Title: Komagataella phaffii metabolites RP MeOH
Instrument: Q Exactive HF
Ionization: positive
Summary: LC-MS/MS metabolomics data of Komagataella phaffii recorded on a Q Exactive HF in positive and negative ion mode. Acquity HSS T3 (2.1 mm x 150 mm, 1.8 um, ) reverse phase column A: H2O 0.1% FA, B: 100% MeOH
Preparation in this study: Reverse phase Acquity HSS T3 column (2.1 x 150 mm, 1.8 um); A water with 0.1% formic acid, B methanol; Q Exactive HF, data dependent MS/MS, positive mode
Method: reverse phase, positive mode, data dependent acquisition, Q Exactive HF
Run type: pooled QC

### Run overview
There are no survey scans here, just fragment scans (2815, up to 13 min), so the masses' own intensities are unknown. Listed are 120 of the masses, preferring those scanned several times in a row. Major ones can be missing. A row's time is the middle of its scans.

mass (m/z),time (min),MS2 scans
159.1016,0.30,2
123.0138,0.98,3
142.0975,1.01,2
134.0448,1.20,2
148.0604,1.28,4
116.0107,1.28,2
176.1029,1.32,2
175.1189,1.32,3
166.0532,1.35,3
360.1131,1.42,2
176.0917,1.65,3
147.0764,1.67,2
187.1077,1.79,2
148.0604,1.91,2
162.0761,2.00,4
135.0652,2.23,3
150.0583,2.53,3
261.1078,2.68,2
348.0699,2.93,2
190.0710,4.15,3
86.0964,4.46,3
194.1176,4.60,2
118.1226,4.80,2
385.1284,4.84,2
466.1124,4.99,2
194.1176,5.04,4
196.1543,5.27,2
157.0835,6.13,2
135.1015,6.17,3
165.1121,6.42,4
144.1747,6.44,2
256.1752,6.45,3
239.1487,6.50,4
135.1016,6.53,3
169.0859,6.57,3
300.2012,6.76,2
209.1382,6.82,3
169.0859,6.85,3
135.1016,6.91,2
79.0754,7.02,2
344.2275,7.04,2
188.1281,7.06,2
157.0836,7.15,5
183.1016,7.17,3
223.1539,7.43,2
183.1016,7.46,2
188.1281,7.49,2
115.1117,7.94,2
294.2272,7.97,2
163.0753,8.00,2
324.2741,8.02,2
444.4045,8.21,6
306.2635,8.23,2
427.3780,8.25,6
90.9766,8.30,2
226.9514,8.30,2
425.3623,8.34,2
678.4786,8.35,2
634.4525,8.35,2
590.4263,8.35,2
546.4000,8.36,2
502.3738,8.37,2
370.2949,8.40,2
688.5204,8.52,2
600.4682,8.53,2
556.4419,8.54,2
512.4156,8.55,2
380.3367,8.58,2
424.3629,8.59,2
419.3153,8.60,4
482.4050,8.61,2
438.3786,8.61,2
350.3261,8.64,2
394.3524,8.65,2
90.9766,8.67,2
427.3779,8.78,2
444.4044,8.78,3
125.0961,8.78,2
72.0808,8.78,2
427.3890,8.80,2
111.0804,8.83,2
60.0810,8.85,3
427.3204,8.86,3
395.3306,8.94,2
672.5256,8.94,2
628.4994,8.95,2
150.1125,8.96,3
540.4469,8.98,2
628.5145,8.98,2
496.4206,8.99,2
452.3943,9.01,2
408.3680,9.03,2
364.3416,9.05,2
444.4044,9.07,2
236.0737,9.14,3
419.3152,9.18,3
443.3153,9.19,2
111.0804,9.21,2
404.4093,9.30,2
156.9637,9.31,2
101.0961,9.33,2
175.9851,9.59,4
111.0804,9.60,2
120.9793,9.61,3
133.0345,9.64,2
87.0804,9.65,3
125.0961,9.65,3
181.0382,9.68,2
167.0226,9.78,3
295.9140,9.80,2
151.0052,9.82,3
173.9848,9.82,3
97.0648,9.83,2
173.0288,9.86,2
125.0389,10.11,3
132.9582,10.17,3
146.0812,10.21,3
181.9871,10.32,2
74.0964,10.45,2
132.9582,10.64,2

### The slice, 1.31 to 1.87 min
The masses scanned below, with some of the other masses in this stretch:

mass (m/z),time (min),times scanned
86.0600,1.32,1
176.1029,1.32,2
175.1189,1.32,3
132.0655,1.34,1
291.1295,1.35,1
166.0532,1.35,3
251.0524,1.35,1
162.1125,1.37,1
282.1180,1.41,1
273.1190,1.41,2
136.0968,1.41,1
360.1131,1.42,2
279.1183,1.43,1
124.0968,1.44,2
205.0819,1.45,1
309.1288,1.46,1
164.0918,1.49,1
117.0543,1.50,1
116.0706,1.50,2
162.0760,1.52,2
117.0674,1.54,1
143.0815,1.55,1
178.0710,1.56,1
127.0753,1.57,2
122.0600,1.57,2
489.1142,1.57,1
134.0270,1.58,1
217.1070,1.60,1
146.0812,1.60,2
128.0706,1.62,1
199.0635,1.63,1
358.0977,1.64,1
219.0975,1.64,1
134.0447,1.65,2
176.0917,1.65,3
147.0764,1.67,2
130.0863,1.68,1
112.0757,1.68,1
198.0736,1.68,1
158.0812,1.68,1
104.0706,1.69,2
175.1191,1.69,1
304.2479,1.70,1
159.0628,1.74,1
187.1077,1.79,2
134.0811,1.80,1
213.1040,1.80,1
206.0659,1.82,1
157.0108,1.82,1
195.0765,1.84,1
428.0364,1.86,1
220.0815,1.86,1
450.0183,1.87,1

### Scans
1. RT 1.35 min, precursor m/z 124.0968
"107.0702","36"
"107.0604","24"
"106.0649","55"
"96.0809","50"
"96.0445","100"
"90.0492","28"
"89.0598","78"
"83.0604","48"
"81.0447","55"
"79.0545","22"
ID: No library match. No confident formula. Losses from the precursor: NH3 to 107.0702, H2O + NH3 to 89.0598. Fragments with one fitting formula: 107.0702 C4H11O3+.

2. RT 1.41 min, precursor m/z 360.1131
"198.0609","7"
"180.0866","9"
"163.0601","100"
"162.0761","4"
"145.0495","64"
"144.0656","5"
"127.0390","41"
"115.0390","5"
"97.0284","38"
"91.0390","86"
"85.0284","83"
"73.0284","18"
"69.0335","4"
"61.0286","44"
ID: C11H22NO12+; most likely C11H18O12 as [M+NH4]+. No structure assigned.
Fragment ions: 198.0609 C5H12NO7+; 180.0866 C6H14NO5+; 163.0601 C6H11O5+; 162.0761 C6H12NO4+; 145.0495 C6H9O4+; 127.0390 C6H7O3+; 115.0390 C5H7O3+; 97.0284 C5H5O2+; 91.0390 C3H7O3+; 85.0284 C4H5O2+; 73.0284 C3H5O2+; 69.0335 C4H5O+; 61.0286 C2H5O2+

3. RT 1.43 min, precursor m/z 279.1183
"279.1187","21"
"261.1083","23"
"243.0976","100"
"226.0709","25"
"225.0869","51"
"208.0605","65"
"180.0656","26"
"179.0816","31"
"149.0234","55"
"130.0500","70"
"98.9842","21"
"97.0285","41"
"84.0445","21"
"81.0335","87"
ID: C10H19N2O7+; most likely C10H18N2O7 as [M+H]+. No structure assigned. Likely class: Carboxylic acids and derivatives.
Fragment ions: 279.1187 C10H19N2O7+ (precursor); 261.1083 C10H17N2O6+ (loss of H2O); 243.0976 C10H15N2O5+ (loss of 2 H2O); 226.0709 C10H12NO5+ (loss of 2 H2O + NH3); 225.0869 C10H13N2O4+ (loss of 3 H2O); 208.0605 C10H10NO4+; 180.0656 C9H10NO3+; 179.0816 C9H11N2O2+; 149.0234 C8H5O3+; 130.0500 C5H8NO3+; 97.0285 C5H5O2+; 84.0445 C4H6NO+; 81.0335 C5H5O+

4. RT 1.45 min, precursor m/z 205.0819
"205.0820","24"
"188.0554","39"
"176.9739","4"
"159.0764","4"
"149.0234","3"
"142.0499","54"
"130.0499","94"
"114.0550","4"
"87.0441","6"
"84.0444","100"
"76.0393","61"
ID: Level 2: Glutamylglycine | C7H12N2O5 | [M+H]+ | NC(CCC(=O)NCC(=O)O)C(=O)O. Class: Carboxylic acids and derivatives.
Fragment ions: 205.0820 C7H13N2O5+ (precursor); 188.0554 C7H10NO5+ (loss of NH3); 159.0764 C6H11N2O3+ (loss of CH2O2); 142.0499 C6H8NO3+ (loss of CH5NO2); 130.0499 C5H8NO3+ (loss of C2H5NO2); 114.0550 C5H8NO2+ (loss of C2H5NO3); 84.0444 C4H6NO+; 76.0393 C2H6NO2+

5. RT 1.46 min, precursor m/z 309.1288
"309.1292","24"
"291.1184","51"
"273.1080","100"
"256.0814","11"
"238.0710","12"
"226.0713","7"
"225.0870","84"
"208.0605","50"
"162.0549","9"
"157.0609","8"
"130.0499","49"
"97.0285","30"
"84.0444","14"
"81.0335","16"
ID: C11H21N2O8+; most likely C11H20N2O8 as [M+H]+. No structure assigned. Likely class: Carboxylic acids and derivatives.
Candidates for C11H20N2O8 [M+H]+, with the chance of each: NC(=O)CCC(NCC(=O)C(O)C(O)C(O)CO)C(=O)O (0.45); NC(=O)CCC(NC(C=O)C(O)C(O)C(O)CO)C(=O)O (in silico) (0.03); other (0.52)
Fragment ions: 309.1292 C11H21N2O8+ (precursor); 291.1184 C11H19N2O7+ (loss of H2O); 273.1080 C11H17N2O6+ (loss of 2 H2O); 256.0814 C11H14NO6+ (loss of 2 H2O + NH3); 238.0710 C11H12NO5+; 226.0713 C10H12NO5+; 225.0870 C10H13N2O4+; 208.0605 C10H10NO4+; 162.0549 C9H8NO2+; 157.0609 C6H9N2O3+; 130.0499 C5H8NO3+; 97.0285 C5H5O2+; 84.0444 C4H6NO+; 81.0335 C5H5O+

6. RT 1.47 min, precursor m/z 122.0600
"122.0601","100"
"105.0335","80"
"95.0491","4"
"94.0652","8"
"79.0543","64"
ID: Composition C7H8NO+; not identified further. Likely class: Benzene and substituted derivatives.
Fragment ions: 122.0601 C7H8NO+ (precursor); 105.0335 C7H5O+ (loss of NH3); 95.0491 C6H7O+ (loss of HCN); 94.0652 C6H8N+ (loss of CO); 79.0543 C6H7+ (loss of HNCO)

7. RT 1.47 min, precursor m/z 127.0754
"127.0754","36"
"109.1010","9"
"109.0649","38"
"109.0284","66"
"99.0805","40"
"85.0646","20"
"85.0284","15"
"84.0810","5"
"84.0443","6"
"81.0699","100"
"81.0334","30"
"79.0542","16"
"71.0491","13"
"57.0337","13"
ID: C7H11O2+; most likely C7H10O2 as [M+H]+. No structure assigned.
Candidates for C7H10O2 [M+H]+, with the chance of each: CC1CC(C)C(=O)C1=O (0.09); 2-oxohept-3-enal, CCCC=CC(=O)C=O (0.07); 4-propyl-2H-furan-5-one, CCCC1=CCOC1=O (0.06); 6-hydroxy-2-methylhexa-2,4-dienal, CC(C=O)=CC=CCO (0.04); other (0.74)
Fragment ions: 127.0754 C7H11O2+ (precursor); 109.0649 C7H9O+ (loss of H2O); 99.0805 C6H11O+ (loss of CO); 85.0646 C5H9O+ (loss of C2H2O); 85.0284 C4H5O2+ (loss of C3H6); 81.0699 C6H9+ (loss of CH2O2); 81.0334 C5H5O+ (loss of C2H6O); 79.0542 C6H7+ (loss of CH4O2); 71.0491 C4H7O+ (loss of C3H4O); 57.0337 C3H5O+ (loss of C4H6O)

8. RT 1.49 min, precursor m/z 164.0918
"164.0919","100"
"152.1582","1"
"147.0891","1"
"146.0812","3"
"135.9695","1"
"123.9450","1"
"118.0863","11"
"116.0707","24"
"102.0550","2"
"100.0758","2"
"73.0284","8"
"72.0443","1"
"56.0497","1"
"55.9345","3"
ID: Composition C6H14NO4+; not identified further. Likely class: Carboxylic acids and derivatives.
Candidates for C6H13NO4 [M+H]+, with the chance of each: Bicine, O=C(O)CN(CCO)CCO (0.37); CC[N+]([O-])(CCO)CC(=O)O (in silico) (0.08); other (0.55)
Fragment ions: 164.0919 C6H14NO4+ (precursor); 146.0812 C6H12NO3+ (loss of H2O); 118.0863 C5H12NO2+ (loss of CH2O2); 116.0707 C5H10NO2+ (loss of CH4O2); 102.0550 C4H8NO2+ (loss of C2H6O2); 100.0758 C5H10NO+ (loss of CH2O2 + H2O); 73.0284 C3H5O2+ (loss of C3H9NO2); 72.0443 C3H6NO+ (loss of C3H8O3)

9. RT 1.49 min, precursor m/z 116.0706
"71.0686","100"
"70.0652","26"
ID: Composition C5H10NO2+; not identified further. May be an in-source fragment. Much of the strong signal is not assigned to this ion.

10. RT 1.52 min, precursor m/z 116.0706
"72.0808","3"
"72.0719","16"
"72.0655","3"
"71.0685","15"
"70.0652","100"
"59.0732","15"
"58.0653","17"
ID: Composition C5H10NO2+; not identified further. Likely class: Carboxylic acids and derivatives. May be an in-source fragment.
Fragment ions: 70.0652 C4H8N+ (loss of CH2O2); 58.0653 C3H8N+ (loss of C2H2O2)

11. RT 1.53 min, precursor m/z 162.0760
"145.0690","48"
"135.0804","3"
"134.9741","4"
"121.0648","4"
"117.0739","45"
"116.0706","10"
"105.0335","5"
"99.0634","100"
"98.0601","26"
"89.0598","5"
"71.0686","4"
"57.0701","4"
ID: C6H12NO4+; most likely C6H11NO4 as [M+H]+. No structure assigned. Much of the strong signal is not assigned to this ion.

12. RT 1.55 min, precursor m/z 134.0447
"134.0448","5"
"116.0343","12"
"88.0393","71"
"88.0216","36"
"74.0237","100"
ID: [M+H]+ of C4H7NO4: Aspartic acid, NC(CC(=O)O)C(=O)O. Likely class: Carboxylic acids and derivatives.
Candidates for C4H7NO4 [M+H]+, with the chance of each: Aspartic acid, NC(CC(=O)O)C(=O)O (0.95); other (0.05)
Fragment ions: 134.0448 C4H8NO4+ (precursor); 116.0343 C4H6NO3+ (loss of H2O); 88.0393 C3H6NO2+ (loss of CH2O2); 74.0237 C2H4NO2+ (loss of C2H4O2)

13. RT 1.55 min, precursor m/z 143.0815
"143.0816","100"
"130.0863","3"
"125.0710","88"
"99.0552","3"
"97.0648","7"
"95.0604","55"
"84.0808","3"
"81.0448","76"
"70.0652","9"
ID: C6H11N2O2+; most likely C6H10N2O2 as [M+H]+. No structure assigned.
Fragment ions: 143.0816 C6H11N2O2+ (precursor); 125.0710 C6H9N2O+ (loss of H2O); 95.0604 C5H7N2+ (loss of CH4O2); 81.0448 C4H5N2+ (loss of C2H6O2); 70.0652 C4H8N+ (loss of C2H3NO2)

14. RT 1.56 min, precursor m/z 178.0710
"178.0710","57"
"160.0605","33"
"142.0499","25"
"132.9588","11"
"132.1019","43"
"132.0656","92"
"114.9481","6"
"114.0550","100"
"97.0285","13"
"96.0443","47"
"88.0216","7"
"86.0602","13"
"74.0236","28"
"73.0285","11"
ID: Composition C6H12NO5+; not identified further. Likely class: Carboxylic acids and derivatives.
Fragment ions: 178.0710 C6H12NO5+ (precursor); 160.0605 C6H10NO4+ (loss of H2O); 142.0499 C6H8NO3+ (loss of 2 H2O); 132.0656 C5H10NO3+ (loss of CH2O2); 114.0550 C5H8NO2+ (loss of CH2O2 + H2O); 97.0285 C5H5O2+; 96.0443 C5H6NO+; 86.0602 C4H8NO+ (loss of C2H4O4); 74.0236 C2H4NO2+; 73.0285 C3H5O2+

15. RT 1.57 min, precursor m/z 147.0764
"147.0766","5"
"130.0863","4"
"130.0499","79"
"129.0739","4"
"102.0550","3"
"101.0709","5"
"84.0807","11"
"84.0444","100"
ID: [M+H]+ of Glutamine (C5H10N2O3); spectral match. O=C(N)CCC(N)C(=O)O. Belongs to Carboxylic acids and derivatives.
Fragment ions: 147.0766 C5H11N2O3+ (precursor); 130.0499 C5H8NO3+ (loss of NH3); 102.0550 C4H8NO2+ (loss of CH3NO); 101.0709 C4H9N2O+ (loss of CH2O2); 84.0444 C4H6NO+ (loss of CH5NO2)

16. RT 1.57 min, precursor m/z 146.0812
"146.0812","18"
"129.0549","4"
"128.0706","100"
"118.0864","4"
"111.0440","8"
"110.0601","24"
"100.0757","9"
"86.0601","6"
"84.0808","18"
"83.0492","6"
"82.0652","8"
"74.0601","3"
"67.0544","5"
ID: C6H12NO3+; most likely C6H11NO3 as [M+H]+. No structure assigned.
Fragment ions: 146.0812 C6H12NO3+ (precursor); 129.0549 C6H9O3+ (loss of NH3); 128.0706 C6H10NO2+ (loss of H2O); 111.0440 C6H7O2+ (loss of H2O + NH3); 110.0601 C6H8NO+ (loss of 2 H2O); 100.0757 C5H10NO+ (loss of CH2O2); 86.0601 C4H8NO+ (loss of C2H4O2); 84.0808 C5H10N+ (loss of CH2O3); 83.0492 C5H7O+ (loss of CH5NO2); 82.0652 C5H8N+ (loss of CH2O2 + H2O); 67.0544 C5H7+ (loss of CH5NO3)

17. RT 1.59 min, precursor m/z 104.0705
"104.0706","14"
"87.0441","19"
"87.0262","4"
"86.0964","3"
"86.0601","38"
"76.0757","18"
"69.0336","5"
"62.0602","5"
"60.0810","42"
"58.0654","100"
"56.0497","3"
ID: C4H10NO2+; most likely C4H9NO2 as [M+H]+. No structure assigned.
Fragment ions: 104.0706 C4H10NO2+ (precursor); 87.0441 C4H7O2+ (loss of NH3); 86.0601 C4H8NO+ (loss of H2O); 76.0757 C3H10NO+ (loss of CO); 69.0336 C4H5O+ (loss of H2O + NH3); 62.0602 C2H8NO+ (loss of C2H2O); 60.0810 C3H10N+ (loss of CO2); 58.0654 C3H8N+ (loss of CH2O2)

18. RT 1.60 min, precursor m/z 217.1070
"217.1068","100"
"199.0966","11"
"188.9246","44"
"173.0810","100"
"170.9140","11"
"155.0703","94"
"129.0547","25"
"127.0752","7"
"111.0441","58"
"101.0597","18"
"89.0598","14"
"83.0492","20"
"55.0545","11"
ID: Composition C10H17O5+; not identified further.
Fragment ions: 217.1068 C10H17O5+ (precursor); 199.0966 C10H15O4+ (loss of H2O); 173.0810 C8H13O4+ (loss of C2H4O); 155.0703 C8H11O3+ (loss of C2H6O2); 129.0547 C6H9O3+ (loss of C4H8O2); 127.0752 C7H11O2+ (loss of C3H6O3); 111.0441 C6H7O2+; 101.0597 C5H9O2+; 89.0598 C4H9O2+; 83.0492 C5H7O+; 55.0545 C4H7+

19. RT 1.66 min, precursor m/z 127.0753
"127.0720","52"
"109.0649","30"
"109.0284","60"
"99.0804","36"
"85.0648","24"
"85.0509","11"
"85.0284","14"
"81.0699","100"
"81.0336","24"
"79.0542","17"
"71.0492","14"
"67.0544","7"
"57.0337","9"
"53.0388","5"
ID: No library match. No confident formula. Losses from the precursor: H2O to 109.0649, CO to 99.0804, C2H2O to 85.0648, CH2O2 to 81.0699. Fragments with one fitting formula: 109.0649 C7H9O+, 99.0804 C6H11O+, 85.0648 C5H9O+, 85.0284 C4H5O2+, 81.0699 C6H9+, 81.0336 C5H5O+, 79.0542 C6H7+, 71.0492 C4H7O+, 67.0544 C5H7+, 57.0337 C3H5O+.

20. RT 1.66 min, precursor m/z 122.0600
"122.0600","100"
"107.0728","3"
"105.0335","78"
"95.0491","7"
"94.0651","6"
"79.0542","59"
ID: Composition C7H8NO+; not identified further. Likely class: Benzene and substituted derivatives.
Fragment ions: 122.0600 C7H8NO+ (precursor); 105.0335 C7H5O+ (loss of NH3); 95.0491 C6H7O+ (loss of HCN); 94.0651 C6H8N+ (loss of CO); 79.0542 C6H7+ (loss of HNCO)

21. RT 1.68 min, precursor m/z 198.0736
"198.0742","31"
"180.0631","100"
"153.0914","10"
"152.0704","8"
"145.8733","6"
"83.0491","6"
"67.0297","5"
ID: Best ion formula, uncertain: C7H13NNaO4+. This ion alone may not settle the call.
Fragment ions: 198.0742 C7H13NNaO4+ (precursor); 180.0631 C7H11NNaO3+ (loss of H2O); 83.0491 C5H7O+

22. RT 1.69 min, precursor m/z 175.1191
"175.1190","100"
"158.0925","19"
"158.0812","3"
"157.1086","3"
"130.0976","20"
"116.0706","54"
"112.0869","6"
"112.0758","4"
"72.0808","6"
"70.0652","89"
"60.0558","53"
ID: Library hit: Arginine; C6H14N4O2; [M+H]+; C(CNC(=N)N)CC(N)C(=O)O. Class: Organic acids and derivatives > Carboxylic acids and derivatives.
Fragment ions: 175.1190 C6H15N4O2+ (precursor); 158.0925 C6H12N3O2+ (loss of NH3); 157.1086 C6H13N4O+ (loss of H2O); 130.0976 C5H12N3O+ (loss of CH3NO); 116.0706 C5H10NO2+ (piece *CCCC(N)C(=O)O); 112.0869 C5H10N3+ (loss of CH5NO2); 72.0808 C4H10N+; 70.0652 C4H8N+

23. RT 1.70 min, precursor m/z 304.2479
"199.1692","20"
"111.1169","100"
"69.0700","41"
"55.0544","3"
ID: [M+NH4]+ of C16H30O4; probably 2,2,4-Trimethyl-1,3-pentadienol diisobutyrate, CC(C)C(=O)OCC(C)(C)C(OC(=O)C(C)C)C(C)C or a near isomer. Likely class: Carboxylic acids and derivatives.
Candidates for C16H30O4 [M+NH4]+, with the chance of each: 2,2,4-Trimethyl-1,3-pentadienol diisobutyrate, CC(C)C(=O)OCC(C)(C)C(OC(=O)C(C)C)C(C)C (0.45); other (0.55)
Fragment ions: 199.1692 C12H23O2+; 111.1169 C8H15+; 69.0700 C5H9+

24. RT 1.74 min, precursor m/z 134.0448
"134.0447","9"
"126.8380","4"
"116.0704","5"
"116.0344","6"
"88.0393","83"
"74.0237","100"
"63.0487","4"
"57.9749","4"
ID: [M+H]+ of C4H7NO4: Aspartic acid, NC(CC(=O)O)C(=O)O. Likely class: Carboxylic acids and derivatives.
Candidates for C4H7NO4 [M+H]+, with the chance of each: Aspartic acid, NC(CC(=O)O)C(=O)O (0.97); other (0.03)
Fragment ions: 134.0447 C4H8NO4+ (precursor); 116.0344 C4H6NO3+ (loss of H2O); 88.0393 C3H6NO2+ (loss of CH2O2); 74.0237 C2H4NO2+ (loss of C2H4O2)

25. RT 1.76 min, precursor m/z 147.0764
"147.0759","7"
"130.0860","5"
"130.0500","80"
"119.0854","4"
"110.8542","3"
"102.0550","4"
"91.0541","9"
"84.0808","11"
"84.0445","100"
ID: Putatively Glutamine (C5H10N2O3, [M+H]+): NC(=O)CCC(N)C(=O)O. Belongs to Organic acids and derivatives > Carboxylic acids and derivatives.
Fragment ions: 147.0759 C5H11N2O3+ (precursor); 130.0500 C5H8NO3+ (loss of NH3); 102.0550 C4H8NO2+ (loss of CH3NO); 84.0445 C4H6NO+ (loss of CH5NO2)

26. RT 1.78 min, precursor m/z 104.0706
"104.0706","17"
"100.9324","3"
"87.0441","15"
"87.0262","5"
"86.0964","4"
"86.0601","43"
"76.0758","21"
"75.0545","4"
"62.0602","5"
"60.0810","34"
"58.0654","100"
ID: C4H10NO2+; most likely C4H9NO2 as [M+H]+. No structure assigned.
Fragment ions: 104.0706 C4H10NO2+ (precursor); 87.0441 C4H7O2+ (loss of NH3); 86.0601 C4H8NO+ (loss of H2O); 76.0758 C3H10NO+ (loss of CO); 62.0602 C2H8NO+ (loss of C2H2O); 60.0810 C3H10N+ (loss of CO2); 58.0654 C3H8N+ (loss of CH2O2)

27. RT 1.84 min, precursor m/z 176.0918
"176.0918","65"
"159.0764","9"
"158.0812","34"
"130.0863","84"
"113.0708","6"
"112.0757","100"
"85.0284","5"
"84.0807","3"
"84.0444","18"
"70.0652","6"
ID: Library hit: CCNC(CCC(=O)O)C(=O)O; C7H13NO4; [M+H]+.
Fragment ions: 176.0918 C7H14NO4+ (precursor); 158.0812 C7H12NO3+ (loss of H2O); 130.0863 C6H12NO2+ (loss of CH2O2); 112.0757 C6H10NO+ (loss of CH2O2 + H2O); 85.0284 C4H5O2+ (loss of C3H9NO2); 84.0807 C5H10N+ (loss of C2H4O4); 84.0444 C4H6NO+ (loss of C3H8O3)

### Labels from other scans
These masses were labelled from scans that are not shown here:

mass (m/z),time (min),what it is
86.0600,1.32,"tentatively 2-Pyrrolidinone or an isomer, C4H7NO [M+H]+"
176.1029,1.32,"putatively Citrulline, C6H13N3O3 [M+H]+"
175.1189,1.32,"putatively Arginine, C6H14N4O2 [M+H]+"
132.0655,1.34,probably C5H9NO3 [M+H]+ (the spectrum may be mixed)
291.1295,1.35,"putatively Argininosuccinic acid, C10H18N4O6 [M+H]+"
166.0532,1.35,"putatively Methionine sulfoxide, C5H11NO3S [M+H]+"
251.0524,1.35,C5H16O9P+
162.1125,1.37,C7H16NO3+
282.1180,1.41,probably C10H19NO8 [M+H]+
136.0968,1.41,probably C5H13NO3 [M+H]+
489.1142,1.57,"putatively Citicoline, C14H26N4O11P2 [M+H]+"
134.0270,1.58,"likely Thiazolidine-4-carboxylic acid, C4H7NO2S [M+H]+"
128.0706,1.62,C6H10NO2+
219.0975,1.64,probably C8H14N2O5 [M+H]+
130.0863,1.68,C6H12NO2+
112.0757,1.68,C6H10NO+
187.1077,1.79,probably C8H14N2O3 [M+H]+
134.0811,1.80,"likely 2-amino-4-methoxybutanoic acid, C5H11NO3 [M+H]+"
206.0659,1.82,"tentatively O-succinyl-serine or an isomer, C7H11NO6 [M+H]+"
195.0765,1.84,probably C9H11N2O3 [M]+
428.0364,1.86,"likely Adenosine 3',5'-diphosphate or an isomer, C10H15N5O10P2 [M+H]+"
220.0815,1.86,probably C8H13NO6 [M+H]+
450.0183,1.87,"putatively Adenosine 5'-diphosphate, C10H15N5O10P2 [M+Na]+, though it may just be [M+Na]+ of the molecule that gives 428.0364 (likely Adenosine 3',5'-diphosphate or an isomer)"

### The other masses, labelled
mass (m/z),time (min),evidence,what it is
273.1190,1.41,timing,probably [M+H-H2O]+ of the molecule that gives 291.1295 (putatively Argininosuccinic acid)
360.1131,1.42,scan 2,probably C11H18O12 [M+NH4]+
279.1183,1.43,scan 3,probably C10H18N2O7 [M+H]+
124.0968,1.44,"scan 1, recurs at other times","unlabelled (perhaps background, or a peak's tail)"
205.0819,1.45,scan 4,"putatively Glutamylglycine, C7H12N2O5 [M+H]+"
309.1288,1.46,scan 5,probably C11H20N2O8 [M+H]+
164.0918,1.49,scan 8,C6H14NO4+
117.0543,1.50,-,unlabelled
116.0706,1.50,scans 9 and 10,probably C5H10NO2+ (the spectrum may be mixed)
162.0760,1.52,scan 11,probably C6H11NO4 [M+H]+ (the spectrum may be mixed)
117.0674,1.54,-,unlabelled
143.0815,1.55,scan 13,probably C6H10N2O2 [M+H]+
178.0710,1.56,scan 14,C6H12NO5+
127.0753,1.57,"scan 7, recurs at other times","probably C7H10O2 [M+H]+ (perhaps background, or a peak's tail)"
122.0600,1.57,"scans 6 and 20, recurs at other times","C7H8NO+ (perhaps background, or a peak's tail)"
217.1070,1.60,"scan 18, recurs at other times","C10H17O5+ (perhaps background, or a peak's tail)"
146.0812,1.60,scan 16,probably C6H11NO3 [M+H]+
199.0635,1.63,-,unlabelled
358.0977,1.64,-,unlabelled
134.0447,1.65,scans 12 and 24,"Aspartic acid, C4H7NO4 [M+H]+"
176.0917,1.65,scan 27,"putatively CCNC(CCC(=O)O)C(=O)O, C7H13NO4 [M+H]+"
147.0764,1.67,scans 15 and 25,"putatively Glutamine, C5H10N2O3 [M+H]+"
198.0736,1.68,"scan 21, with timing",probably [M+Na]+ of the molecule that gives 176.0917 (putatively CCNC(CCC(=O)O)C(=O)O)
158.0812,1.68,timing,probably [M+H-H2O]+ of the molecule that gives 176.0917 (putatively CCNC(CCC(=O)O)C(=O)O)
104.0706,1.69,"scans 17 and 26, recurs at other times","probably C4H9NO2 [M+H]+ (perhaps background, or a peak's tail)"
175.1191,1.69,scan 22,"putatively Arginine, C6H14N4O2 [M+H]+"
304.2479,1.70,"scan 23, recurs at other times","likely 2,2,4-Trimethyl-1,3-pentadienol diisobutyrate or an isomer, C16H30O4 [M+NH4]+, usually a lab contaminant (perhaps background, or a peak's tail)"
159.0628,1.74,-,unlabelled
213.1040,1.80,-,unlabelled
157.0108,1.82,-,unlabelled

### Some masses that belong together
- At 1.35 min, 2 masses probably come from one molecule, putatively Argininosuccinic acid (C10H18N4O6): 291.1295 [M+H]+ and 273.1190 [M+H-H2O]+.
- At 1.65 min, 3 masses probably come from one molecule, putatively CCNC(CCC(=O)O)C(=O)O (C7H13NO4): 176.0917 [M+H]+, 198.0736 [M+Na]+ and 158.0812 [M+H-H2O]+.